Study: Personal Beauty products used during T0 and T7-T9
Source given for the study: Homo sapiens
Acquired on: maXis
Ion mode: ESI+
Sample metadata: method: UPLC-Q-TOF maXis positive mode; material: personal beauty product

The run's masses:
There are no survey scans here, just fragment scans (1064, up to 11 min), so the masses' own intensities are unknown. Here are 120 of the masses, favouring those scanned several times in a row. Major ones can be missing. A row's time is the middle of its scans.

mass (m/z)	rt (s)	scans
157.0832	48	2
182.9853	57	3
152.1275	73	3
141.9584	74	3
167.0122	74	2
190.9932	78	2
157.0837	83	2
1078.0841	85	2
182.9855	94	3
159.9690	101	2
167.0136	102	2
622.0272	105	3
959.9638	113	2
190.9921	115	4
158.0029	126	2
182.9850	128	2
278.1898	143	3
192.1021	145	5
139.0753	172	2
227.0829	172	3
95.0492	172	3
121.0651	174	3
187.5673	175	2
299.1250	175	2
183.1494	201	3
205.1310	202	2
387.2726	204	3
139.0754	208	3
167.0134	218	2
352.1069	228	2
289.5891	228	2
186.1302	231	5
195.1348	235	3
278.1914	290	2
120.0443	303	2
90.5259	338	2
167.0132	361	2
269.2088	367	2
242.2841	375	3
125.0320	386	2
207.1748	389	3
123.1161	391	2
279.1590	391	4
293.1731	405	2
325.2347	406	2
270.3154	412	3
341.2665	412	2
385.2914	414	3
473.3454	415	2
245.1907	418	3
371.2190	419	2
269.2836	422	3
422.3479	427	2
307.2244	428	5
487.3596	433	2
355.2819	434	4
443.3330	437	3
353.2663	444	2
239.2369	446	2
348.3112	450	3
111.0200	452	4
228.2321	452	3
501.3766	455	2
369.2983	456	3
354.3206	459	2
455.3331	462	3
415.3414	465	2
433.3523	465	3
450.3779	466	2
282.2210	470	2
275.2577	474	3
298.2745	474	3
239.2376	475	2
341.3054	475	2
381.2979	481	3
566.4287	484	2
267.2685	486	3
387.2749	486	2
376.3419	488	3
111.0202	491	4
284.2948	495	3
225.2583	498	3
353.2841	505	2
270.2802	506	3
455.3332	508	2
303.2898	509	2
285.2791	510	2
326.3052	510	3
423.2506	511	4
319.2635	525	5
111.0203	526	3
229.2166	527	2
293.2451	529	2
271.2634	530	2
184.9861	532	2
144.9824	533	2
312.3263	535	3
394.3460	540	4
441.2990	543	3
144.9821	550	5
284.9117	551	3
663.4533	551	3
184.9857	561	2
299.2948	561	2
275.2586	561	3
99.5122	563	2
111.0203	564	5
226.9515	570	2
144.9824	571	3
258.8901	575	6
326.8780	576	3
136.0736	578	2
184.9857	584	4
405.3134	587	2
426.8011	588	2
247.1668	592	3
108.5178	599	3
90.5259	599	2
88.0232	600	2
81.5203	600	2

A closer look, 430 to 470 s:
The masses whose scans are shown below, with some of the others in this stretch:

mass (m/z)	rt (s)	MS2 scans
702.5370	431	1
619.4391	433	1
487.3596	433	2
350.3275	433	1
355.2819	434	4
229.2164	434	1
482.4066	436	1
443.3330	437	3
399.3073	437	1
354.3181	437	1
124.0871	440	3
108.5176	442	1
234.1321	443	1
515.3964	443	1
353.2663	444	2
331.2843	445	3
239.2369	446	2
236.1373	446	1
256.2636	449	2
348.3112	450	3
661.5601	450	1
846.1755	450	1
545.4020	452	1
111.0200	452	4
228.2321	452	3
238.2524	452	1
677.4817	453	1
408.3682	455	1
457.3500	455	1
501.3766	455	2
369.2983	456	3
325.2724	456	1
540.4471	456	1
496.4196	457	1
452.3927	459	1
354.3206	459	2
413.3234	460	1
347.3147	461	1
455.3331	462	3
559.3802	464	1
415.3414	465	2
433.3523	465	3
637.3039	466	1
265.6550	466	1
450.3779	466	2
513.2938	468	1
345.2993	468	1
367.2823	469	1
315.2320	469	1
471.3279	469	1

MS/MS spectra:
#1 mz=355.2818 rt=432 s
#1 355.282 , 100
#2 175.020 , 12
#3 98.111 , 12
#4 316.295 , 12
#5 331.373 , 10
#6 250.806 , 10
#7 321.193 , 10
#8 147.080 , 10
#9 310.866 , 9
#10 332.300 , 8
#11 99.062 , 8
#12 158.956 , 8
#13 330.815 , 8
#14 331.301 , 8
Ion formula probably C21H39O4+. This scan alone may not settle the call.

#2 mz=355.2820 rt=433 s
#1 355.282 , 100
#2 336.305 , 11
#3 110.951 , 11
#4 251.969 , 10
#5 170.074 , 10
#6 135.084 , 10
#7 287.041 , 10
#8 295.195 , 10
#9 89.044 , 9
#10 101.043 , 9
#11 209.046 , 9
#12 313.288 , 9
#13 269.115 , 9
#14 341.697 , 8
Ion formula probably C21H39O4+. This scan alone may not settle the call.

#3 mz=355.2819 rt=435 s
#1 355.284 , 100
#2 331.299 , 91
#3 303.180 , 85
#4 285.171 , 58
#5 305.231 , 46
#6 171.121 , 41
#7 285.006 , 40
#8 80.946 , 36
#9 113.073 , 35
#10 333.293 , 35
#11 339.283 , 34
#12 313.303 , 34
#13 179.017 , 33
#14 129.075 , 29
Ion formula probably C21H39O4+. This scan alone may not settle the call. Much of the strong signal is not assigned to this ion.

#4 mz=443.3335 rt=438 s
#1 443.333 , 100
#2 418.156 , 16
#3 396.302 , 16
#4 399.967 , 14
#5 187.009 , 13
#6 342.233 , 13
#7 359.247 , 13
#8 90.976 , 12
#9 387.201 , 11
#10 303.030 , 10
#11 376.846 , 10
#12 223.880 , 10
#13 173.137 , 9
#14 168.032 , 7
Ion formula probably C23H48NaO6+. This ion alone may not settle the call. Much of the strong signal is not assigned to this ion.

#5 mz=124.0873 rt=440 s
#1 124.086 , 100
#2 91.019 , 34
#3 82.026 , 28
Ion formula probably C6H10N3+. This scan alone may not settle the call.

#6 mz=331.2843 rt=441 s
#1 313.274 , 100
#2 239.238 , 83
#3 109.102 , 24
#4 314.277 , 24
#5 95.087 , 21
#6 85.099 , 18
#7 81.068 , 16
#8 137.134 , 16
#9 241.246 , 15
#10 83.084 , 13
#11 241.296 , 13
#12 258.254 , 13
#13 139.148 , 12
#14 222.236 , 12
Tentative: MG 16:0 (C19H38O4, [M+H]+). Alternative with the same formula: Ceratodictyol.
Peak assignments:
- 83.084: C6H11+
- 95.087: C7H11+
- 109.102: C8H13+
- 239.238: C16H31O+ (C3H8O3 lost)
- 313.274: C19H37O3+ (H2O lost)

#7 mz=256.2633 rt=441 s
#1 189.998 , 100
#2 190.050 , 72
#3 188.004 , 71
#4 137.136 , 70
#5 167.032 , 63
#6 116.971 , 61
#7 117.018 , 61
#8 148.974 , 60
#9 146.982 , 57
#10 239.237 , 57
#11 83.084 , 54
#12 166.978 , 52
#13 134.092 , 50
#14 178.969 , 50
Ion formula probably C16H34NO+. Much of the strong signal is not assigned to this ion.

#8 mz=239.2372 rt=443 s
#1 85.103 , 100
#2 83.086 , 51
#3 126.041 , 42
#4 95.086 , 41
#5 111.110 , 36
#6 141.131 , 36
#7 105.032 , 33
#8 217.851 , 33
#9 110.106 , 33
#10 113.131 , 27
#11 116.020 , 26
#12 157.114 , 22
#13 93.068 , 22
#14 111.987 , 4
Ion formula probably C16H31O+. Possibly formed in the source.

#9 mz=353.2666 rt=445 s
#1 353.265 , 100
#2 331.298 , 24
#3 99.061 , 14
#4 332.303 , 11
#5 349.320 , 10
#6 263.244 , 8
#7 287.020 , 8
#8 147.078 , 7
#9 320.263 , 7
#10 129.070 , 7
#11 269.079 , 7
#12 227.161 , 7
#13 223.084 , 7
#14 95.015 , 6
Comes out with scan 6, and the two masses fit one molecule, C19H38O4, as [M+H]+ there and [M+Na]+ here. The ion is then C19H38NaO4+.

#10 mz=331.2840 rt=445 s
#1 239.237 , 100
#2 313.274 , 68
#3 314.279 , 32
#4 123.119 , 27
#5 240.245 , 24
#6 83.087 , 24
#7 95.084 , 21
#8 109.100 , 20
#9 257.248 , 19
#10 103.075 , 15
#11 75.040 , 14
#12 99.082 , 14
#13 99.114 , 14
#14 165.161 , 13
C19H39O4+; most likely C19H38O4 as [M+H]+. No structure assigned.
Peak assignments:
- 103.075: C5H11O2+
- 109.100: C8H13+
- 239.237: C16H31O+ (C3H8O3 lost)
- 257.248: C16H33O2+ (C3H6O2 lost)
- 313.274: C19H37O3+ (H2O lost)

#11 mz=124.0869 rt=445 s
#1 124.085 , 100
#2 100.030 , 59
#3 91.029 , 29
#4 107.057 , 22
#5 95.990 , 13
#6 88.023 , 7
C6H10N3+; most likely C6H9N3 as [M+H]+. No structure assigned.

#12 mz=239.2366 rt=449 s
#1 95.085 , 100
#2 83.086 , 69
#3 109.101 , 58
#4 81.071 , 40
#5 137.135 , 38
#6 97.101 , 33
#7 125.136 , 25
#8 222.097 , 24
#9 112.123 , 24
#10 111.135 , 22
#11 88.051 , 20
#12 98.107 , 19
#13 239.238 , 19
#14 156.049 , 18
Ion formula C16H31O+; adduct and structure open.
Peak assignments:
- 81.071: C6H9+
- 83.086: C6H11+
- 95.085: C7H11+
- 97.101: C7H13+
- 109.101: C8H13+
- 239.238: C16H31O+ (precursor)

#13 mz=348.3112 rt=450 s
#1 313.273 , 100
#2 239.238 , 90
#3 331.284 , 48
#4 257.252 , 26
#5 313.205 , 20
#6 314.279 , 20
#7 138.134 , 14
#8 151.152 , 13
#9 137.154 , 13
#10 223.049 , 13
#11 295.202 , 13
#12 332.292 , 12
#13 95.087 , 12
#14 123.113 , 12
Elutes with scan 6, and the two masses fit one molecule, C19H38O4, as [M+H]+ there and [M+NH4]+ here. The ion is then C19H42NO4+.
Peak assignments:
- 95.087: C7H11+
- 239.238: C16H31O+
- 313.273: C19H37O3+ (H2O + NH3 lost)
- 331.284: C19H39O4+ (NH3 lost)

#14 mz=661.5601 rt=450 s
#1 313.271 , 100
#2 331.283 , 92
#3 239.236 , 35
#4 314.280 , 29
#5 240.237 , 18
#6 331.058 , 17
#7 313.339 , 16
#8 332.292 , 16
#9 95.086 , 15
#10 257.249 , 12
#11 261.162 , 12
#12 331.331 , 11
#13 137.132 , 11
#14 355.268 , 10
Elutes with scan 6, and together they fit one molecule, C19H38O4, as [M+H]+ there and [2M+H]+ here. The ion is then C38H77O8+.
Peak assignments:
- 95.086: C7H11+
- 137.132: C10H17+
- 239.236: C16H31O+
- 257.249: C16H33O2+
- 313.271: C19H37O3+
- 331.283: C19H39O4+

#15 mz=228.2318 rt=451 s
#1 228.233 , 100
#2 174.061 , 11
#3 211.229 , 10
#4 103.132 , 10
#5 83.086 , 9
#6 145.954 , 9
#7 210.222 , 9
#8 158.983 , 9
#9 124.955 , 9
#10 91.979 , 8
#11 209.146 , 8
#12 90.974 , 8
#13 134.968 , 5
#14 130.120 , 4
Ion formula probably C14H30NO+. This scan alone may not settle the call.

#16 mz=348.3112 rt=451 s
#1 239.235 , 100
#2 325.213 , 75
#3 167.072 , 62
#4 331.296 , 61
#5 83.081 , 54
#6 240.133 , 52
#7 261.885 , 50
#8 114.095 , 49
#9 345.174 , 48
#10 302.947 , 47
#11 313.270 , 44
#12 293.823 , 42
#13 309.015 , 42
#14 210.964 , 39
Comes out with scan 6, and together they fit one molecule, C19H38O4, as [M+H]+ there and [M+NH4]+ here. A weak lead: MG 16:0, C19H38O4, [M+NH4]+. Much of the strong signal is not assigned to this ion.

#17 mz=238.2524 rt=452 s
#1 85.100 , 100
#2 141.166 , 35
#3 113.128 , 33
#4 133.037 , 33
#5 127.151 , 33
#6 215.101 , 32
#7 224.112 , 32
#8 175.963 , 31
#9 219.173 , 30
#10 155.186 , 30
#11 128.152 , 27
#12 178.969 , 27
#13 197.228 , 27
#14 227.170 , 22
Ion formula probably C16H32N+. Much of the strong signal is not assigned to this ion.

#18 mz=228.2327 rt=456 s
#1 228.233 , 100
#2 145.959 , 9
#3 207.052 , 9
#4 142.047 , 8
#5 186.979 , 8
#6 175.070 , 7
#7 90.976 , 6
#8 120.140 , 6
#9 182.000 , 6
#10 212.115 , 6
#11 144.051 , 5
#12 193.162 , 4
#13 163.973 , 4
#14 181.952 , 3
Ion formula probably C14H30NO+. This scan alone may not settle the call.

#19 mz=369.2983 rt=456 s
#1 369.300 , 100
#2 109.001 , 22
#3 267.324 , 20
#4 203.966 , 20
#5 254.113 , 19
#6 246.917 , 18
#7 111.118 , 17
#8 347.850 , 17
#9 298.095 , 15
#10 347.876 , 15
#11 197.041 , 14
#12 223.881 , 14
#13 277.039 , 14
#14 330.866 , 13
Ion formula C20H42NaO4+; adduct and structure open. This ion alone may not settle the call. Much of the strong signal is not assigned to this ion.

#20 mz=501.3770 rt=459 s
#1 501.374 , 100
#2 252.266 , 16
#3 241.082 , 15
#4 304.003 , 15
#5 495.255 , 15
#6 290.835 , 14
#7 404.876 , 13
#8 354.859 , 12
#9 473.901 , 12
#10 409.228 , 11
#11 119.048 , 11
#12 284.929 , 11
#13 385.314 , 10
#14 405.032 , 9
Ion formula probably C26H54NaO7+. This ion alone may not settle the call.

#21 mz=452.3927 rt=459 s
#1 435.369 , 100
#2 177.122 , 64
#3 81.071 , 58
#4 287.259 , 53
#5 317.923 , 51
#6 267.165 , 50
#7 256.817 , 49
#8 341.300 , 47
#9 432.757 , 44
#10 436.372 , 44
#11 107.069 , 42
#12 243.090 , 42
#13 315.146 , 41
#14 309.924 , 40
Ion formula C24H54NO6+; adduct and structure open. This scan alone may not settle the call. Much of the strong signal is not assigned to this ion.

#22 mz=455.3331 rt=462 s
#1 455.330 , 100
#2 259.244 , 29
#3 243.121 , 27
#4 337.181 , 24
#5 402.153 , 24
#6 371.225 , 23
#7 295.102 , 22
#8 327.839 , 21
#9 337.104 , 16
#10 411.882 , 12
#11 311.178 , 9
Ion formula probably C24H48NaO6+. This ion alone may not settle the call.

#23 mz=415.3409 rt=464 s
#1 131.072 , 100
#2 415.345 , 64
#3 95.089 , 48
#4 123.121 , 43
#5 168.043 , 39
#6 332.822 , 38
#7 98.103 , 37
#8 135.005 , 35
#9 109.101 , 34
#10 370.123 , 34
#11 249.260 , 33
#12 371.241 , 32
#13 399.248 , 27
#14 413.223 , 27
Ion formula probably C24H47O5+. This scan alone may not settle the call. Much of the strong signal is not assigned to this ion.

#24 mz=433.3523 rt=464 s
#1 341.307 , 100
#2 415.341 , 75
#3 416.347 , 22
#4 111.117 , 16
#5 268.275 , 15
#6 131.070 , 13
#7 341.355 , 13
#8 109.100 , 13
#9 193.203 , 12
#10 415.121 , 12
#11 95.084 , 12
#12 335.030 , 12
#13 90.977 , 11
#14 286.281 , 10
C24H49O6+; most likely C24H48O6 as [M+H]+. No structure assigned.
Peak assignments:
- 95.084: C7H11+
- 111.117: C8H15+
- 131.070: C6H11O3+
- 341.307: C21H41O3+ (C3H8O3 lost)
- 415.341: C24H47O5+ (H2O lost)
Chance of each structure for C24H48O6 [M+H]+:
- 3-(2,3-Dihydroxypropoxy)-2-hydroxypropyl stearate, CCCCCCCCCCCCCCCCCC(=O)OCC(O)COCC(O)CO, p=0.38
- [2-(2,3-dihydroxypropoxy)-3-hydroxypropyl] octadecanoate, CCCCCCCCCCCCCCCCCC(=O)OCC(CO)OCC(O)CO, p=0.08
- CC(C)CCCCCCCCCCCCCCC(=O)OCC(O)COCC(O)CO, p=0.08
- CCCCCCCCCCCCCCCCCC(=O)OC(CO)COCC(O)CO, p=0.05
- 2-hydroxypropyl 3-(2,3-dihydroxypropoxy)octadecanoate, CCCCCCCCCCCCCCCC(CC(=O)OCC(C)O)OCC(O)CO, p=0.04
- none of these, p=0.37

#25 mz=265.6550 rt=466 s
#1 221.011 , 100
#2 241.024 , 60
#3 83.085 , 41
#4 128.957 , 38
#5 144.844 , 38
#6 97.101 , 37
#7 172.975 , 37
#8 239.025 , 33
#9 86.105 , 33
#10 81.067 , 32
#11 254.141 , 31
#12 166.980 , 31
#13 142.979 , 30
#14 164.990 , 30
Unassigned.

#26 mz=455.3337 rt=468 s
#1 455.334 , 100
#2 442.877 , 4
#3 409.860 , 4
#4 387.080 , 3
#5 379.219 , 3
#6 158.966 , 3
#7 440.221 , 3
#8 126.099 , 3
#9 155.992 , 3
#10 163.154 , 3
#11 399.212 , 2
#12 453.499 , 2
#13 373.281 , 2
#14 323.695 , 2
Appears at about the same time as scan 24, and the two masses fit one molecule, C24H48O6, as [M+H]+ there and [M+Na]+ here. The ion is then C24H48NaO6+.

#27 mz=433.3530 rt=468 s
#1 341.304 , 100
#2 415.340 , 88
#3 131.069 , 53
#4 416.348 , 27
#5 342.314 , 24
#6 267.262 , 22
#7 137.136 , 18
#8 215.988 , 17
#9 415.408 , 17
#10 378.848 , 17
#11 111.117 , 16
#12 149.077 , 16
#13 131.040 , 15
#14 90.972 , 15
C24H49O6+; most likely C24H48O6 as [M+H]+. No structure assigned.
Peak assignments:
- 111.117: C8H15+
- 131.069: C6H11O3+
- 341.304: C21H41O3+ (C3H8O3 lost)
- 415.340: C24H47O5+ (H2O lost)
Chance of each structure for C24H48O6 [M+H]+:
- 3-(2,3-Dihydroxypropoxy)-2-hydroxypropyl stearate, CCCCCCCCCCCCCCCCCC(=O)OCC(O)COCC(O)CO, p=0.38
- CC(C)CCCCCCCCCCCCCCC(=O)OCC(O)COCC(O)CO, p=0.13
- [2-(2,3-dihydroxypropoxy)-3-hydroxypropyl] octadecanoate, CCCCCCCCCCCCCCCCCC(=O)OCC(CO)OCC(O)CO, p=0.08
- CCCCCCCCCCCCCCCCCC(=O)OC(CO)COCC(O)CO, p=0.06
- none of these, p=0.35

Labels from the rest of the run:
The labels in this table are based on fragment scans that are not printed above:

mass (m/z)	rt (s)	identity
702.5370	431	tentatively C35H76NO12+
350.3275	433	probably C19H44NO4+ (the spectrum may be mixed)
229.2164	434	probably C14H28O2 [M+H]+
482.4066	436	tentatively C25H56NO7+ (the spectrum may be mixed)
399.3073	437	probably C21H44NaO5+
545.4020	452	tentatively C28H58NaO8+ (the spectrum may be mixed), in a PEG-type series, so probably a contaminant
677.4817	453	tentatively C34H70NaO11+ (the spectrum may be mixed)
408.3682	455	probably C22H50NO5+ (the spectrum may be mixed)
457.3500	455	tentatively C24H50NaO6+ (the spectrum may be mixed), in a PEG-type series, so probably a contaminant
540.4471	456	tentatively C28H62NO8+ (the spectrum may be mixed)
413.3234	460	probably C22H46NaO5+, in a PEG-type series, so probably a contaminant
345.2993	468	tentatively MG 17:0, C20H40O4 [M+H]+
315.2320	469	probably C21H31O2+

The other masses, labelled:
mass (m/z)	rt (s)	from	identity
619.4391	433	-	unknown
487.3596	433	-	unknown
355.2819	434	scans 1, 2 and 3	tentatively C21H39O4+
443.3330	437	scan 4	tentatively C23H48NaO6+ (the spectrum may be mixed)
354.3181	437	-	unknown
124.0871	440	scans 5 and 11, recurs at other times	probably C6H9N3 [M+H]+ (perhaps background, or a peak's tail)
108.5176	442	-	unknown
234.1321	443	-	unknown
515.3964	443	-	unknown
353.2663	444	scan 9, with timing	probably [M+Na]+ of the molecule that gives 331.2843 (tentatively MG 16:0 or an isomer)
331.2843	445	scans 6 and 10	tentatively MG 16:0 or an isomer, C19H38O4 [M+H]+
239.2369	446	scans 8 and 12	tentatively C16H31O+
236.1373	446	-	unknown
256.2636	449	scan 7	tentatively C16H34NO+ (the spectrum may be mixed)
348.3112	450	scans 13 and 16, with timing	probably [M+NH4]+ of the molecule that gives 331.2843 (tentatively MG 16:0 or an isomer)
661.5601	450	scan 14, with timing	probably [2M+H]+ of the molecule that gives 331.2843 (tentatively MG 16:0 or an isomer)
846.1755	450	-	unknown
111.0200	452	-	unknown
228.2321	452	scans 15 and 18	tentatively C14H30NO+
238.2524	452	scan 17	tentatively C16H32N+ (the spectrum may be mixed)
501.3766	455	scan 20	tentatively C26H54NaO7+, in a PEG-type series, so probably a contaminant
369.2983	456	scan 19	probably C20H42NaO4+ (the spectrum may be mixed), in a PEG-type series, so probably a contaminant
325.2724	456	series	probably an ethoxylated polymer, in a series with steps of C2H4O
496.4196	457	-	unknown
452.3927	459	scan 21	probably C24H54NO6+ (the spectrum may be mixed)
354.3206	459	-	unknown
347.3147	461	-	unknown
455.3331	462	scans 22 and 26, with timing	probably [M+Na]+ of the molecule that gives 433.3523 (C24H48O6)
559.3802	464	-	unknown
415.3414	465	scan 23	tentatively C24H47O5+ (the spectrum may be mixed)
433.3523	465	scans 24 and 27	probably C24H48O6 [M+H]+
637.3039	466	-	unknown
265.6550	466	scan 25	unknown
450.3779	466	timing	probably [M+NH4]+ of the molecule that gives 433.3523 (C24H48O6)
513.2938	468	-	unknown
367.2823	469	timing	probably [M+Na]+ of the molecule that gives 345.2993 (tentatively MG 17:0)
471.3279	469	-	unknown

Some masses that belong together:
- At 445 s, 4 masses probably come from one molecule, tentatively MG 16:0 or an isomer (C19H38O4): 331.2843 [M+H]+, 353.2663 [M+Na]+, 348.3112 [M+NH4]+ and 661.5601 [2M+H]+.
- At 465 s, 3 masses probably come from one molecule, C24H48O6: 433.3523 [M+H]+, 455.3331 [M+Na]+ and 450.3779 [M+NH4]+.
- At 468 s, 2 masses probably come from one molecule, tentatively MG 17:0 (C20H40O4): 345.2993 [M+H]+ and 367.2823 [M+Na]+.